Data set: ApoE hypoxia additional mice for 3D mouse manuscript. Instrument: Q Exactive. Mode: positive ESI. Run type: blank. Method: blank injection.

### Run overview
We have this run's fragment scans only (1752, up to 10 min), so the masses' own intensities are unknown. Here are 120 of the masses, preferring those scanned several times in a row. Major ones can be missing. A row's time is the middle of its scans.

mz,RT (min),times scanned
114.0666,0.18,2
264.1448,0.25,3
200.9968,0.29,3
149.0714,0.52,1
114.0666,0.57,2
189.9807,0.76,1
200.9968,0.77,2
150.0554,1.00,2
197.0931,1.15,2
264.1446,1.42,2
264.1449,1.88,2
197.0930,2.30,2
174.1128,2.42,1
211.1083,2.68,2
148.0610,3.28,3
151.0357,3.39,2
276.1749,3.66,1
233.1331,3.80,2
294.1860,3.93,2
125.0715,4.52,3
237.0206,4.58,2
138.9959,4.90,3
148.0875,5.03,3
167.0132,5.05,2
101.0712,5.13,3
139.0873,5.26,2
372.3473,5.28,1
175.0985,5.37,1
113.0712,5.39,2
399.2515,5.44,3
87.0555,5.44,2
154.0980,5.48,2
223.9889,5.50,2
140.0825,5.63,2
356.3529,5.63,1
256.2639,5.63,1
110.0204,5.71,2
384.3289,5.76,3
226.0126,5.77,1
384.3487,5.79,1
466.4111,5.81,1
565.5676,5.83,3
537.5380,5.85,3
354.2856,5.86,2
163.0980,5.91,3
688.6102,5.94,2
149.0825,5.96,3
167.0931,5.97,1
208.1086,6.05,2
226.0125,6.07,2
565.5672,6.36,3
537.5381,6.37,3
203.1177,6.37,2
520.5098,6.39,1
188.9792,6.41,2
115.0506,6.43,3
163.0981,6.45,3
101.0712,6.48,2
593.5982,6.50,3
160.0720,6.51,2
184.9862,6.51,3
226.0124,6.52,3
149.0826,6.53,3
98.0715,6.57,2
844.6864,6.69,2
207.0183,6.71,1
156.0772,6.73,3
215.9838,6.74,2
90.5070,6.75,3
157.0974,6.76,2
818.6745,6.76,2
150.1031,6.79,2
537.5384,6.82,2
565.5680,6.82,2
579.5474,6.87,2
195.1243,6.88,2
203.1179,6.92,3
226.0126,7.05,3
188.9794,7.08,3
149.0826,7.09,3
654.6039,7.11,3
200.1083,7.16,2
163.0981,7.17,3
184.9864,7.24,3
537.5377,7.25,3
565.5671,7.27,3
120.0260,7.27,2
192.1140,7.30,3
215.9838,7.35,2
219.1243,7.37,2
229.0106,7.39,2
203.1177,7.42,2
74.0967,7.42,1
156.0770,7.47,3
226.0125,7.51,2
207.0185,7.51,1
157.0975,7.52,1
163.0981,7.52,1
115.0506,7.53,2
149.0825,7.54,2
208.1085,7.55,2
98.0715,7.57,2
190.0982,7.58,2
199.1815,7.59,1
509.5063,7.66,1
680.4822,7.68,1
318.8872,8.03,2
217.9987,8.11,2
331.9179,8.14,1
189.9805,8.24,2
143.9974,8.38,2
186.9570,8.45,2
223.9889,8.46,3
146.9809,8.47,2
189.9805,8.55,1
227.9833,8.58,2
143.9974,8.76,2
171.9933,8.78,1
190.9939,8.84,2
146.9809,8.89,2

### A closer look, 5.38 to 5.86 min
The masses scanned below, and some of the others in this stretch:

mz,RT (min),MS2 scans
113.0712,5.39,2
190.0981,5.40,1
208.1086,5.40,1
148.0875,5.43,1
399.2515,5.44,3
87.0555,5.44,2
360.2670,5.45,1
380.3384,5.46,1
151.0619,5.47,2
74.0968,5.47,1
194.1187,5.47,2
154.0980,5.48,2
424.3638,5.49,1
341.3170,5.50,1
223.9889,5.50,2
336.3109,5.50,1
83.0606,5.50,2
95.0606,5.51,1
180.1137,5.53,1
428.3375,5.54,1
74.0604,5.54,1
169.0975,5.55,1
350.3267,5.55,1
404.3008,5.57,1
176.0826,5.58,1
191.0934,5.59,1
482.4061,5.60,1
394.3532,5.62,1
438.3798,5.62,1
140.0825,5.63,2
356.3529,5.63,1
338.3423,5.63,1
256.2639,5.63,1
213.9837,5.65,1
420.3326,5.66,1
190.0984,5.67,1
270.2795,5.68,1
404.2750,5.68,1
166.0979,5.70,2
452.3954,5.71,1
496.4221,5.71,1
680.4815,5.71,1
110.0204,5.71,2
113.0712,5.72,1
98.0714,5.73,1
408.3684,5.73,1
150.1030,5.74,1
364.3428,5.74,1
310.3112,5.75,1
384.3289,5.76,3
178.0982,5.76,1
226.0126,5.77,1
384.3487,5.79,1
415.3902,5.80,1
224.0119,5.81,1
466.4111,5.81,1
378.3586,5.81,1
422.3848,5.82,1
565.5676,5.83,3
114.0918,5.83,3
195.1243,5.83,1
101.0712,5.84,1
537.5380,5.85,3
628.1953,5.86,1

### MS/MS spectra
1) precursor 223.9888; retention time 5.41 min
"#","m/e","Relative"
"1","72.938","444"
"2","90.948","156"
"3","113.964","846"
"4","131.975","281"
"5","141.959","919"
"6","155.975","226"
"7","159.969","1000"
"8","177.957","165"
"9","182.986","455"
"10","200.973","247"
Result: Reads as inorganic or metal-containing ion. Confidence 0.80.

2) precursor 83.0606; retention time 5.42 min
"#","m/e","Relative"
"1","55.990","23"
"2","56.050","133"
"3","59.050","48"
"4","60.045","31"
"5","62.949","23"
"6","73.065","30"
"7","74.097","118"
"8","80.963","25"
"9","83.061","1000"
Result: Ion formula C4H7N2+; adduct and structure open. Possibly formed in the source.

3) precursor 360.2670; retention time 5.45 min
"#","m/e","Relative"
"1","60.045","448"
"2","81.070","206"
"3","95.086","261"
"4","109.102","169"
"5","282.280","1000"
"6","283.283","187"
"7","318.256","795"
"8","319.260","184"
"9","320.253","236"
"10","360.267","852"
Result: Neutral losses: C2H2O to 318.256. By mass alone: 109.102 C8H13+, 95.086 C7H11+, 81.070 C6H9+, 60.045 C2H6NO+.

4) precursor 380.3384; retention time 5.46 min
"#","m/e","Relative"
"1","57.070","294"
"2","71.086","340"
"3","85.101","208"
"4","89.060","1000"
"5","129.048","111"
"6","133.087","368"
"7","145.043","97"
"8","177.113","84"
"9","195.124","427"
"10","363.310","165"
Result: Likely 3,6,9,12-Tetraoxatetracosan-1-ol, CCCCCCCCCCCCOCCOCCOCCOCCO or a close isomer (C20H42O5, [M+NH4]+). Confidence 0.79.
Peak assignments: 57.070 = C4H9+; 71.086 = C5H11+; 85.101 = C6H13+; 195.124 = C8H19O5+; 363.310 = C20H43O5+ loss of NH3

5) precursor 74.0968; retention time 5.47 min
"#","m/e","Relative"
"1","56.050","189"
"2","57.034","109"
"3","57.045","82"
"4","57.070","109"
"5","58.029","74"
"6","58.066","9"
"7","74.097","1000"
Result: Tentative composition C4H12N+.

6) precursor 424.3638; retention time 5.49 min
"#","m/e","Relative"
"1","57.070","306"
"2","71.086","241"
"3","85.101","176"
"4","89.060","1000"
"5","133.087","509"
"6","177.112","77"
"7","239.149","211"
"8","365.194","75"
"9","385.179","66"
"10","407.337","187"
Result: Tentatively Laureth-5, CCCCCCCCCCCCOCCOCCOCCOCCOCCO or a related isomer (C22H46O6, [M+NH4]+). Confidence 0.68.
Peak assignments: 57.070 = C4H9+; 71.086 = C5H11+; 85.101 = C6H13+; 239.149 = C10H23O6+; 407.337 = C22H47O6+ loss of NH3

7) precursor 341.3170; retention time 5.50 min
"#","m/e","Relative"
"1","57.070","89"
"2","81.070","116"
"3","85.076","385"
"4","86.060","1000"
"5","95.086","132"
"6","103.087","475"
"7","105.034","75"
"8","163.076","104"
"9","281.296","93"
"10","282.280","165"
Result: C20H41N2O2+; most likely C20H40N2O2 as [M+H]+. No structure assigned. Confidence 0.94.
Peak assignments: 57.070 = C4H9+; 81.070 = C6H9+; 85.076 = C4H9N2+; 86.060 = C4H8NO+; 95.086 = C7H11+; 103.087 = C4H11N2O+; 105.034 = C7H5O+; 281.296 = C18H37N2+ loss of C2H4O2; 282.280 = C18H36NO+ loss of C2H5NO
Candidates for C20H40N2O2 [M+H]+, with the chance of each: CCCCCCCCCCCCCCCC(=O)NCCNC(C)=O (in silico): 20%; not listed: 80%

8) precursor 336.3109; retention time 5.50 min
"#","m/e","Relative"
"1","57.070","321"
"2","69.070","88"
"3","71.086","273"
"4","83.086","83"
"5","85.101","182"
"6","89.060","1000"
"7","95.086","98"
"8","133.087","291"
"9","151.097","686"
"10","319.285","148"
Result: Likely Triethylene Glycol Monododecyl Ether, CCCCCCCCCCCCOCCOCCOCCO or a close isomer (C18H38O4, [M+NH4]+). Confidence 0.78. Likely class: Organooxygen compounds.
Peak assignments: 57.070 = C4H9+; 69.070 = C5H9+; 71.086 = C5H11+; 83.086 = C6H11+; 85.101 = C6H13+; 95.086 = C7H11+; 151.097 = C6H15O4+; 319.285 = C18H39O4+ loss of NH3

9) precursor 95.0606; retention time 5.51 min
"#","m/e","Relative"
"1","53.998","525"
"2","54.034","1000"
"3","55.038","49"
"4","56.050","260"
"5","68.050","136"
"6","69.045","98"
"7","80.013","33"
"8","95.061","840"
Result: Ion formula C5H7N2+; adduct and structure open. Confidence 1.00.
Peak assignments: 54.034 = C3H4N+ loss of C2H3N; 56.050 = C3H6N+ loss of C2HN; 68.050 = C4H6N+ loss of HCN; 69.045 = C3H5N2+ loss of C2H2; 95.061 = precursor

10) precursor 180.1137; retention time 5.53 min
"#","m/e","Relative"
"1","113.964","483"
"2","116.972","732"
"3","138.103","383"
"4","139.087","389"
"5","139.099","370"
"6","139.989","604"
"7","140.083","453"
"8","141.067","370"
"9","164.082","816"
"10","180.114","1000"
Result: Tentative composition C9H14N3O+. Another ion of the same compound would help confirm this. Confidence 0.80.
Peak assignments: 138.103 = C7H12N3+ loss of C2H2O; 139.087 = C7H11N2O+ loss of C2H3N; 140.083 = C6H10N3O+ loss of C3H4; 164.082 = C8H10N3O+ loss of CH4; 180.114 = precursor

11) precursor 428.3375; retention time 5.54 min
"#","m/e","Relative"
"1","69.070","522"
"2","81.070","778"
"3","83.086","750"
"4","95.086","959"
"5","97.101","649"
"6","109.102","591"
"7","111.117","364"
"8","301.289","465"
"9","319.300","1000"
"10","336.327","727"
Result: Ion formula C24H46NO5+; adduct and structure open. Confidence 0.96.
Peak assignments: 69.070 = C5H9+; 81.070 = C6H9+; 83.086 = C6H11+; 95.086 = C7H11+; 97.101 = C7H13+; 109.102 = C8H13+; 111.117 = C8H15+; 301.289 = C22H37+; 319.300 = C22H39O+; 336.327 = C22H42NO+ loss of C2H4O4

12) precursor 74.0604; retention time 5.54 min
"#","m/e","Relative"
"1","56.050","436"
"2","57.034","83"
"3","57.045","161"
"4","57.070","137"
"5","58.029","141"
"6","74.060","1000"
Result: C3H8NO+; most likely C3H7NO as [M+H]+. No structure assigned. Confidence 0.94.
Peak assignments: 56.050 = C3H6N+ loss of H2O; 57.034 = C3H5O+ loss of NH3; 58.029 = C2H4NO+ loss of CH4; 74.060 = precursor
Candidates for C3H7NO [M+H]+, with the chance of each: Aminoacetone, CC(=O)CN: 24%; Acetone oxime, CC(C)=NO: 6%; N-Methylacetamide, CNC(C)=O: 3%; 3-Aminopropanal, NCCC=O: 3%; not listed: 64%

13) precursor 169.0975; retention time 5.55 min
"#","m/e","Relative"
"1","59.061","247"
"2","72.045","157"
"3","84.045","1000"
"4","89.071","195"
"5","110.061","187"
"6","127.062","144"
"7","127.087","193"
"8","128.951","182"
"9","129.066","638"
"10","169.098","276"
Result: C8H13N2O2+; most likely C8H12N2O2 as [M+H]+. No structure assigned. Confidence 0.70.
Peak assignments: 59.061 = C2H7N2+; 72.045 = C3H6NO+ loss of C5H7NO; 84.045 = C4H6NO+ loss of C4H7NO; 89.071 = C3H9N2O+ loss of C5H4O; 110.061 = C6H8NO+ loss of C2H5NO; 127.087 = C6H11N2O+ loss of C2H2O; 129.066 = C5H9N2O2+ loss of C3H4; 169.098 = precursor

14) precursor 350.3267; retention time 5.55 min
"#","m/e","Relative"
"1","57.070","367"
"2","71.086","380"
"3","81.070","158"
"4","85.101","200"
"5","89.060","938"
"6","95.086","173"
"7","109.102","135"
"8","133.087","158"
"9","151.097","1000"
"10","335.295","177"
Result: Tentatively 2-[2-(2-tridecoxyethoxy)ethoxy]ethanol, CCCCCCCCCCCCCOCCOCCOCCO or a related isomer (C19H40O4, [M+NH4]+). Confidence 0.56. Likely class: Organooxygen compounds.
Peak assignments: 57.070 = C4H9+; 71.086 = C5H11+; 81.070 = C6H9+; 85.101 = C6H13+; 95.086 = C7H11+; 109.102 = C8H13+; 151.097 = C6H15O4+

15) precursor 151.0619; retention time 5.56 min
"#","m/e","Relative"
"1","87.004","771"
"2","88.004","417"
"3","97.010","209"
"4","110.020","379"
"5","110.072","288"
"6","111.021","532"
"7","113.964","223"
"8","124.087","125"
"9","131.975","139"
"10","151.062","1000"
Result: Tentative composition C5H12NO2S+. What was isolated is the M+1 isotope of that ion.

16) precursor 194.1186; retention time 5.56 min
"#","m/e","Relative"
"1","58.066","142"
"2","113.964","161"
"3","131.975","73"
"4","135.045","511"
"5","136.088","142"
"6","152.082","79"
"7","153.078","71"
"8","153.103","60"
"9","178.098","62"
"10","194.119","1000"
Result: Tentative composition C11H16NO2+.

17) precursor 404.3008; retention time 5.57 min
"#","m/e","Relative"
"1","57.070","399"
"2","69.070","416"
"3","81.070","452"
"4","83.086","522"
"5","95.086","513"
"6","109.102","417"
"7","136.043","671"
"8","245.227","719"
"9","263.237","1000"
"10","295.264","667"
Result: C21H42NO6+; most likely C21H38O6 as [M+NH4]+. No structure assigned. Confidence 0.92.
Peak assignments: 57.070 = C4H9+; 69.070 = C5H9+; 81.070 = C6H9+; 83.086 = C6H11+; 95.086 = C7H11+; 109.102 = C8H13+; 245.227 = C18H29+; 263.237 = C18H31O+; 295.264 = C19H35O2+

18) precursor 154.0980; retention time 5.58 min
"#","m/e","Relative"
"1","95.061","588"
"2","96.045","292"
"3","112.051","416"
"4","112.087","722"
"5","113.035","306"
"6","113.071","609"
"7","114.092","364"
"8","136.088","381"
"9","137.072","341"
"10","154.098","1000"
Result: Ion formula C7H12N3O+; adduct and structure open. Confidence 1.00.
Peak assignments: 95.061 = C5H7N2+ loss of C2H5NO; 96.045 = C5H6NO+ loss of C2H6N2; 112.051 = C4H6N3O+ loss of C3H6; 112.087 = C5H10N3+ loss of C2H2O; 113.071 = C5H9N2O+ loss of C2H3N; 114.092 = C6H12NO+ loss of CN2; 136.088 = C7H10N3+ loss of H2O; 137.072 = C7H9N2O+ loss of NH3; 154.098 = precursor

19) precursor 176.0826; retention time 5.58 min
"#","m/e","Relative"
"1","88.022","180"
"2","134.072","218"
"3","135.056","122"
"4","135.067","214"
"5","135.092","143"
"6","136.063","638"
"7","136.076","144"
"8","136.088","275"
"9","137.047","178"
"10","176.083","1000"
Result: Tentative composition C9H10N3O+.

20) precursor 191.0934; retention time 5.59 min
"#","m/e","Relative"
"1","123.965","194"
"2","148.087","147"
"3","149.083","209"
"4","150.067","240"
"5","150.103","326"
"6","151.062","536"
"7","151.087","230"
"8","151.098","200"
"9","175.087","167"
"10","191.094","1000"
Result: Tentative composition C9H11N4O+. Confidence 0.77.
Peak assignments: 148.087 = C8H10N3+ loss of HNCO; 149.083 = C7H9N4+ loss of C2H2O; 150.067 = C7H8N3O+ loss of C2H3N; 151.062 = C6H7N4O+ loss of C3H4; 151.087 = C8H11N2O+ loss of CN2; 191.094 = precursor

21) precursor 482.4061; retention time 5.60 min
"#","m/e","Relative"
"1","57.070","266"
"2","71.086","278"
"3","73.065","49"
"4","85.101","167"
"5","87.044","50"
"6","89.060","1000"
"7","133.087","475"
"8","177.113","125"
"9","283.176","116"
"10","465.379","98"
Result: C25H56NO7+; most likely C25H52O7 as [M+NH4]+. No structure assigned. Confidence 1.00.
Peak assignments: 57.070 = C4H9+; 71.086 = C5H11+; 73.065 = C4H9O+; 85.101 = C6H13+; 87.044 = C4H7O2+; 283.176 = C12H27O7+; 465.379 = C25H53O7+ loss of NH3

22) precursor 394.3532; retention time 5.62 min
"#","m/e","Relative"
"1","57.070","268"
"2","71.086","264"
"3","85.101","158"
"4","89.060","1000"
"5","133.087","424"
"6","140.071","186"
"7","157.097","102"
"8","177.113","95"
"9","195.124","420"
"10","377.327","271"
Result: C21H48NO5+; most likely C21H44O5 as [M+NH4]+. No structure assigned. Confidence 0.98. Likely class: Organooxygen compounds.
Peak assignments: 57.070 = C4H9+; 71.086 = C5H11+; 85.101 = C6H13+; 195.124 = C8H19O5+; 377.327 = C21H45O5+ loss of NH3

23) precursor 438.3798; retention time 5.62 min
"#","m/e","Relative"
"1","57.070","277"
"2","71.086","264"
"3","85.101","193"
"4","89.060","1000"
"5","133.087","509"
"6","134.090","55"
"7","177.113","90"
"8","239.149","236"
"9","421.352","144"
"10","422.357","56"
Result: C23H52NO6+; most likely C23H48O6 as [M+NH4]+. No structure assigned. Confidence 0.97.
Peak assignments: 57.070 = C4H9+; 71.086 = C5H11+; 85.101 = C6H13+; 239.149 = C10H23O6+; 421.352 = C23H49O6+ loss of NH3

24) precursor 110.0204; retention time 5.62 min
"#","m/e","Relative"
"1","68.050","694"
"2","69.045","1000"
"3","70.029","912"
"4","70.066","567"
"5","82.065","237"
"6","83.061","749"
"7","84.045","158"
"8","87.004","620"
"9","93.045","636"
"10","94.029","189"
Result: By mass alone: 70.029 C3H4NO+.

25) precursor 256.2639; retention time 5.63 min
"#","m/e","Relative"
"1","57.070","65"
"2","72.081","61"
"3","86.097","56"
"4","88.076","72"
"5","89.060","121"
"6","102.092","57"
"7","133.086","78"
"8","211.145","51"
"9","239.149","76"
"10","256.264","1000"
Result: Tentative composition C16H34NO+.

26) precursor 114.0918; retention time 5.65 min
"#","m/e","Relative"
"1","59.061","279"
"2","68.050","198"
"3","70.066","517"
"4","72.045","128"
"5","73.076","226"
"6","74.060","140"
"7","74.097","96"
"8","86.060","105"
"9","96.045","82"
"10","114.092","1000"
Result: C6H12NO+; most likely C6H11NO as [M+H]+. No structure assigned. Confidence 0.75.
Peak assignments: 68.050 = C4H6N+ loss of C2H6O; 70.066 = C4H8N+ loss of C2H4O; 72.045 = C3H6NO+ loss of C3H6; 74.060 = C3H8NO+ loss of C3H4; 86.060 = C4H8NO+ loss of C2H4; 114.092 = precursor
Candidates for C6H11NO [M+H]+, with the chance of each: Caprolactam, OC1=NCCCCC1: 47%; 3-iminohexan-2-one, CCCC(=N)C(C)=O: 6%; not listed: 47%

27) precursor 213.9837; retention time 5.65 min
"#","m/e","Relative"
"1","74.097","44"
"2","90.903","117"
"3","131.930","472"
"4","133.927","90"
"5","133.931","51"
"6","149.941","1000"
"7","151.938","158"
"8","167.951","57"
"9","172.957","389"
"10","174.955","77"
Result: Reads as inorganic or metal-containing ion. Confidence 0.80.

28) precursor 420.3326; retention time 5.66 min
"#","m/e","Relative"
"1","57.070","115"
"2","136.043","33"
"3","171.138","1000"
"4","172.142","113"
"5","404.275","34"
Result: Tentatively Triethylene glycol bis(2-ethylhexanoate), CCCCC(CC)C(=O)OCCOCCOCCOC(=O)C(CC)CCCC (C22H42O6, [M+NH4]+). Confidence 0.59.
Peak assignments: 57.070 = C4H9+; 171.138 = C10H19O2+
Candidates for C22H42O6 [M+NH4]+, with the chance of each: Triethylene glycol bis(2-ethylhexanoate), CCCCC(CC)C(=O)OCCOCCOCCOC(=O)C(CC)CCCC: 59%; not listed: 41%

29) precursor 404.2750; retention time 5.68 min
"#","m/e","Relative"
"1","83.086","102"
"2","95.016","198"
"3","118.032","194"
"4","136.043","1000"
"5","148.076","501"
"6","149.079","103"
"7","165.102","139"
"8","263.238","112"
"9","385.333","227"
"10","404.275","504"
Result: By mass alone: 83.086 C6H11+.

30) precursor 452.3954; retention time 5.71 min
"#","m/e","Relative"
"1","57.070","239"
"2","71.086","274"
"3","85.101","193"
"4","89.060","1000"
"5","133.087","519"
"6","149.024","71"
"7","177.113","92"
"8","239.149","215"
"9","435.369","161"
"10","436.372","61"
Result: Tentatively CCCCCCCCCCCCCCOCCOCCOCCOCCOCCO or a related isomer (C24H50O6, [M+NH4]+). Confidence 0.55.
Peak assignments: 57.070 = C4H9+; 71.086 = C5H11+; 85.101 = C6H13+; 239.149 = C10H23O6+; 435.369 = C24H51O6+ loss of NH3

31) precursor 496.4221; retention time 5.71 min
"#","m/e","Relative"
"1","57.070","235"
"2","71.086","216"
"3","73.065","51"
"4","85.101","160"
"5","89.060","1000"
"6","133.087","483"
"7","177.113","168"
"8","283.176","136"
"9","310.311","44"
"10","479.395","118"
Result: Tentatively 3,6,9,12,15,18-Hexaoxadotriacontan-1-ol, CCCCCCCCCCCCCCOCCOCCOCCOCCOCCOCCO or a related isomer (C26H54O7, [M+NH4]+). Confidence 0.58.
Peak assignments: 57.070 = C4H9+; 71.086 = C5H11+; 73.065 = C4H9O+; 85.101 = C6H13+; 283.176 = C12H27O7+; 479.395 = C26H55O7+ loss of NH3

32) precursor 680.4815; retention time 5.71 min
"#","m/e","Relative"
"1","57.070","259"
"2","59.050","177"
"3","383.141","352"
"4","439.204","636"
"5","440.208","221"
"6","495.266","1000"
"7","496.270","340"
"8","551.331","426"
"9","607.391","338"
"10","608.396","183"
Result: [M+NH4]+ of C42H63O4P: Tris(2,4-di-tert-butylphenyl)phosphate, CC(C)(C)c1ccc(OP(=O)(Oc2ccc(C(C)(C)C)cc2C(C)(C)C)Oc2ccc(C(C)(C)C)cc2C(C)(C)C)c(C(C)(C)C)c1, or an isomer much like it. Confidence 0.93.
Peak assignments: 57.070 = C4H9+; 59.050 = C3H7O+; 383.141 = C22H24O4P+; 439.204 = C26H32O4P+; 495.266 = C30H40O4P+; 551.331 = C34H48O4P+; 607.391 = C38H56O4P+ loss of C4H11N
Candidates for C42H63O4P [M+NH4]+, with the chance of each: Tris(2,4-di-tert-butylphenyl)phosphate, CC(C)(C)c1ccc(OP(=O)(Oc2ccc(C(C)(C)C)cc2C(C)(C)C)Oc2ccc(C(C)(C)C)cc2C(C)(C)C)c(C(C)(C)C)c1: 42%; not listed: 58%

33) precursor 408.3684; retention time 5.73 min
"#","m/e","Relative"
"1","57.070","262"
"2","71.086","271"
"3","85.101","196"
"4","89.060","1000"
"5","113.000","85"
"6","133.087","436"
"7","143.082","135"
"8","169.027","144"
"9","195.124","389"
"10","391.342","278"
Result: Tentatively 2-[2-[2-(2-tetradecoxyethoxy)ethoxy]ethoxy]ethanol, CCCCCCCCCCCCCCOCCOCCOCCOCCO or a related isomer (C22H46O5, [M+NH4]+). Confidence 0.67. Likely class: Organooxygen compounds.
Peak assignments: 57.070 = C4H9+; 71.086 = C5H11+; 85.101 = C6H13+; 195.124 = C8H19O5+; 391.342 = C22H47O5+ loss of NH3

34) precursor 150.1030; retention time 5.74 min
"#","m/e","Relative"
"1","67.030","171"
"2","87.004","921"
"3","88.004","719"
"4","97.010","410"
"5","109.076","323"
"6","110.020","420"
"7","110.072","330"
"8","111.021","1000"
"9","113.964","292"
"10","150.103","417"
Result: Tentative composition C8H12N3+. The call may need more than this one scan. Some main peaks are unassigned, so the spectrum may be mixed.

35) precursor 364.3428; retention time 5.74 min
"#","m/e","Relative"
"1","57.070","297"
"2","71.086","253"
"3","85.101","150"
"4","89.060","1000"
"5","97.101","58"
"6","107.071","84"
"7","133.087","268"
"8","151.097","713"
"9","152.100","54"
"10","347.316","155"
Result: Tentatively 2-[2-(2-tetradecoxyethoxy)ethoxy]ethanol, CCCCCCCCCCCCCCOCCOCCOCCO or a related isomer (C20H42O4, [M+NH4]+). Confidence 0.59. Likely class: Organooxygen compounds.
Peak assignments: 57.070 = C4H9+; 71.086 = C5H11+; 85.101 = C6H13+; 97.101 = C7H13+; 107.071 = C4H11O3+; 151.097 = C6H15O4+; 347.316 = C20H43O4+ loss of NH3

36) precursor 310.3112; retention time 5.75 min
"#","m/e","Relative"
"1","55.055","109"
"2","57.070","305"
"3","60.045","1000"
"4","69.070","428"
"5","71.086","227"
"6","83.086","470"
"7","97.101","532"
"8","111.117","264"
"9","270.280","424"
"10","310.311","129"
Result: Ion formula C20H40NO+; adduct and structure open. Confidence 1.00.
Peak assignments: 55.055 = C4H7+; 57.070 = C4H9+; 60.045 = C2H6NO+; 69.070 = C5H9+; 71.086 = C5H11+; 83.086 = C6H11+; 97.101 = C7H13+; 111.117 = C8H15+; 270.280 = C17H36NO+ loss of C3H4; 310.311 = precursor

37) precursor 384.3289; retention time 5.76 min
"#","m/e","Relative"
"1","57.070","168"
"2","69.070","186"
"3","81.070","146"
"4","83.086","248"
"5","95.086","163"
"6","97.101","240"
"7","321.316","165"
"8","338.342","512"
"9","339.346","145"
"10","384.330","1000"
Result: Formula candidates: C23H46NOS+ 0.58. The first would be C23H45NOS as [M+H]+. If C23H46NOS+: peaks explained: 338.342 C22H44NO+, 321.316 C22H41O+, 97.101 C7H13+, 95.086 C7H11+, 83.086 C6H11+, 81.070 C6H9+, 69.070 C5H9+, 57.070 C4H9+.

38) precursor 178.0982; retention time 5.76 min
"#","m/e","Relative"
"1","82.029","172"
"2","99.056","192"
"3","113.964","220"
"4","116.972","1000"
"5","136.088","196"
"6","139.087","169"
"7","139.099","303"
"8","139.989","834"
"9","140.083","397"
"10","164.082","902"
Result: Tentative composition C9H12N3O+. The call may need more than this one scan. Some main peaks are unassigned, so the spectrum may be mixed.

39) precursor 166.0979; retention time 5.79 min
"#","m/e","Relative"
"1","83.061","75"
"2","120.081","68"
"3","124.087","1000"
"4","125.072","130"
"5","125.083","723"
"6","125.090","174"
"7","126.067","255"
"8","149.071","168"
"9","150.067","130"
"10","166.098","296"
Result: C8H12N3O+; most likely C8H11N3O as [M+H]+. No structure assigned. Confidence 0.86.
Peak assignments: 83.061 = C4H7N2+ loss of C4H5NO; 124.087 = C6H10N3+ loss of C2H2O; 125.072 = C6H9N2O+ loss of C2H3N; 126.067 = C5H8N3O+ loss of C3H4; 149.071 = C8H9N2O+ loss of NH3; 150.067 = C7H8N3O+ loss of CH4; 166.098 = precursor
Candidates for C8H11N3O [M+H]+, with the chance of each: N-(2,5-dimethylpyrimidin-4-yl)acetamide, CC(=O)Nc1nc(C)ncc1C (in silico): 9%; CC(=O)Nc1cnc(C)nc1C (in silico): 4%; CC(=O)Nc1nc(C)cnc1C (in silico): 4%; not listed: 83%

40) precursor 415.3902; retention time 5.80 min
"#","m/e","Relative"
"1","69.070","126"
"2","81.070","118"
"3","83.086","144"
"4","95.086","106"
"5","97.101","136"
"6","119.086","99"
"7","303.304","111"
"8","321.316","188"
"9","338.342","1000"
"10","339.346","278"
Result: Tentative composition C24H51N2O3+. Confidence 0.76.
Peak assignments: 69.070 = C5H9+; 81.070 = C6H9+; 83.086 = C6H11+; 95.086 = C7H11+; 97.101 = C7H13+; 119.086 = C9H11+; 321.316 = C22H41O+; 338.342 = C22H44NO+ loss of C2H7NO2

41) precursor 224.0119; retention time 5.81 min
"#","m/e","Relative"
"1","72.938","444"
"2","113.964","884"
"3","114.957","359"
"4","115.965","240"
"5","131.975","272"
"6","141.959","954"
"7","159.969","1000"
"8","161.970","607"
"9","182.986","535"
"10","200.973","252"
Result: Reads as inorganic or metal-containing ion. Confidence 0.80.

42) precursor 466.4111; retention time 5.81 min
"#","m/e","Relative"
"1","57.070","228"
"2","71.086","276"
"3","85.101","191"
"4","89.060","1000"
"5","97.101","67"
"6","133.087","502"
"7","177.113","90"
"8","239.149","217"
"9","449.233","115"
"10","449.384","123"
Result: Tentatively CCCCCCCCCCCCCCCOCCOCCOCCOCCOCCO or a related isomer (C25H52O6, [M+NH4]+). Confidence 0.55.
Peak assignments: 57.070 = C4H9+; 71.086 = C5H11+; 85.101 = C6H13+; 97.101 = C7H13+; 239.149 = C10H23O6+; 449.384 = C25H53O6+ loss of NH3

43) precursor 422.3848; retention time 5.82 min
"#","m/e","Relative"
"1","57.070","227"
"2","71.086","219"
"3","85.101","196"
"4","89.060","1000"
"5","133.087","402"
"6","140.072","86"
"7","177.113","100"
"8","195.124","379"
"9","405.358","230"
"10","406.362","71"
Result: Likely 2-[2-[2-(2-pentadecoxyethoxy)ethoxy]ethoxy]ethanol, CCCCCCCCCCCCCCCOCCOCCOCCOCCO or a close isomer (C23H48O5, [M+NH4]+). Confidence 0.70. Likely class: Organooxygen compounds.
Peak assignments: 57.070 = C4H9+; 71.086 = C5H11+; 85.101 = C6H13+; 195.124 = C8H19O5+; 405.358 = C23H49O5+ loss of NH3

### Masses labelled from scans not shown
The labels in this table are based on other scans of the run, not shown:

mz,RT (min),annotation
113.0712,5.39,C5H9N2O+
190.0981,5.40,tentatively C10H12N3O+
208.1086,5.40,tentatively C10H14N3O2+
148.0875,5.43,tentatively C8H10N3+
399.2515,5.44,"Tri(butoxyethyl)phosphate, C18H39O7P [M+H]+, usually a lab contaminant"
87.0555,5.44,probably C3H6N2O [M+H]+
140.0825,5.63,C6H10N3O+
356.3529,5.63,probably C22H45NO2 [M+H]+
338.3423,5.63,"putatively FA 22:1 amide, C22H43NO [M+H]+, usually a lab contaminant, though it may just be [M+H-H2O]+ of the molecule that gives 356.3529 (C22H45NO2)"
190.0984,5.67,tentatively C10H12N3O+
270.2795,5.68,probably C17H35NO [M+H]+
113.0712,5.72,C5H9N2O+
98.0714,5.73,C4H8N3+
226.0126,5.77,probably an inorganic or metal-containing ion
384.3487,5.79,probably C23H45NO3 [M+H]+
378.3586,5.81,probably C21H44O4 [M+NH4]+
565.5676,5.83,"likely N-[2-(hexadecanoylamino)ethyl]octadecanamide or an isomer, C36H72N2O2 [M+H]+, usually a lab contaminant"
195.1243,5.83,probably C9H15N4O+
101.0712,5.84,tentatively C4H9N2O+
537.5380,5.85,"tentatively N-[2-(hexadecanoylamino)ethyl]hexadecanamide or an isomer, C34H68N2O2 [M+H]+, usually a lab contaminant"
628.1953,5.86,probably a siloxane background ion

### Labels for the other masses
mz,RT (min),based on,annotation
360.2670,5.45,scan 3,unassigned
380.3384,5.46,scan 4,"likely 3,6,9,12-Tetraoxatetracosan-1-ol or an isomer, C20H42O5 [M+NH4]+, usually a lab contaminant"
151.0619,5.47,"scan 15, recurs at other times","perhaps an isotope peak of C5H12NO2S+ (perhaps background, or a peak's tail)"
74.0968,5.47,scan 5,tentatively C4H12N+
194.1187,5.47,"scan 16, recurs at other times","tentatively C11H16NO2+ (perhaps background, or a peak's tail)"
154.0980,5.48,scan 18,C7H12N3O+
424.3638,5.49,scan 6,"tentatively Laureth-5 or an isomer, C22H46O6 [M+NH4]+, usually a lab contaminant"
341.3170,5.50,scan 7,probably C20H40N2O2 [M+H]+
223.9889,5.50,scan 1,probably an inorganic or metal-containing ion
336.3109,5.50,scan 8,"likely Triethylene Glycol Monododecyl Ether or an isomer, C18H38O4 [M+NH4]+, usually a lab contaminant"
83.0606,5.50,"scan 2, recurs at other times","probably C4H7N2+ (perhaps background, or a peak's tail)"
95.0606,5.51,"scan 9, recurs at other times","C5H7N2+ (perhaps background, or a peak's tail)"
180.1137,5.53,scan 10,tentatively C9H14N3O+
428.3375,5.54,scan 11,C24H46NO5+
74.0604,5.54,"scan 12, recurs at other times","probably C3H7NO [M+H]+ (perhaps background, or a peak's tail)"
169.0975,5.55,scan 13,probably C8H12N2O2 [M+H]+
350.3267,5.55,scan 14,"tentatively 2-[2-(2-tridecoxyethoxy)ethoxy]ethanol or an isomer, C19H40O4 [M+NH4]+, usually a lab contaminant"
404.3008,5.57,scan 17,probably C21H38O6 [M+NH4]+
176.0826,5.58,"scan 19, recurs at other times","tentatively C9H10N3O+ (perhaps background, or a peak's tail)"
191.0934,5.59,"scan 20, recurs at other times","tentatively C9H11N4O+ (perhaps background, or a peak's tail)"
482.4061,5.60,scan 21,probably C25H52O7 [M+NH4]+
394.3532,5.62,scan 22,probably C21H44O5 [M+NH4]+
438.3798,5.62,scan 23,probably C23H48O6 [M+NH4]+
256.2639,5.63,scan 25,tentatively C16H34NO+
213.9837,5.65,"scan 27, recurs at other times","probably an inorganic or metal-containing ion (perhaps background, or a peak's tail)"
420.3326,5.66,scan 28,"tentatively Triethylene glycol bis(2-ethylhexanoate), C22H42O6 [M+NH4]+, usually a lab contaminant"
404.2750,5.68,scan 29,unassigned
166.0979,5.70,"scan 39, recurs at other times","probably C8H11N3O [M+H]+ (perhaps background, or a peak's tail)"
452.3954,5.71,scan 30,"tentatively CCCCCCCCCCCCCCOCCOCCOCCOCCOCCO or an isomer, C24H50O6 [M+NH4]+, usually a lab contaminant"
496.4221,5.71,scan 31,"tentatively 3,6,9,12,15,18-Hexaoxadotriacontan-1-ol or an isomer, C26H54O7 [M+NH4]+, usually a lab contaminant"
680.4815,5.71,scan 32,"Tris(2,4-di-tert-butylphenyl)phosphate or an isomer, C42H63O4P [M+NH4]+, usually a lab contaminant"
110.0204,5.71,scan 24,unassigned
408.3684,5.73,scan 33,"tentatively 2-[2-[2-(2-tetradecoxyethoxy)ethoxy]ethoxy]ethanol or an isomer, C22H46O5 [M+NH4]+, usually a lab contaminant"
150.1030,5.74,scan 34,tentatively C8H12N3+ (the spectrum may be mixed)
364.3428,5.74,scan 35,"tentatively 2-[2-(2-tetradecoxyethoxy)ethoxy]ethanol or an isomer, C20H42O4 [M+NH4]+, usually a lab contaminant"
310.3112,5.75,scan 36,C20H40NO+
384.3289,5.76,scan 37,unassigned
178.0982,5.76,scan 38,tentatively C9H12N3O+ (the spectrum may be mixed)
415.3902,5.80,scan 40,tentatively C24H51N2O3+
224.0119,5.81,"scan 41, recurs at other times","probably an inorganic or metal-containing ion (perhaps background, or a peak's tail)"
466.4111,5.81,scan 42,"tentatively CCCCCCCCCCCCCCCOCCOCCOCCOCCOCCO or an isomer, C25H52O6 [M+NH4]+, usually a lab contaminant"
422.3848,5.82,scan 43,"likely 2-[2-[2-(2-pentadecoxyethoxy)ethoxy]ethoxy]ethanol or an isomer, C23H48O5 [M+NH4]+, usually a lab contaminant"
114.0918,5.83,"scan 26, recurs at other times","probably C6H11NO [M+H]+ (perhaps background, or a peak's tail)"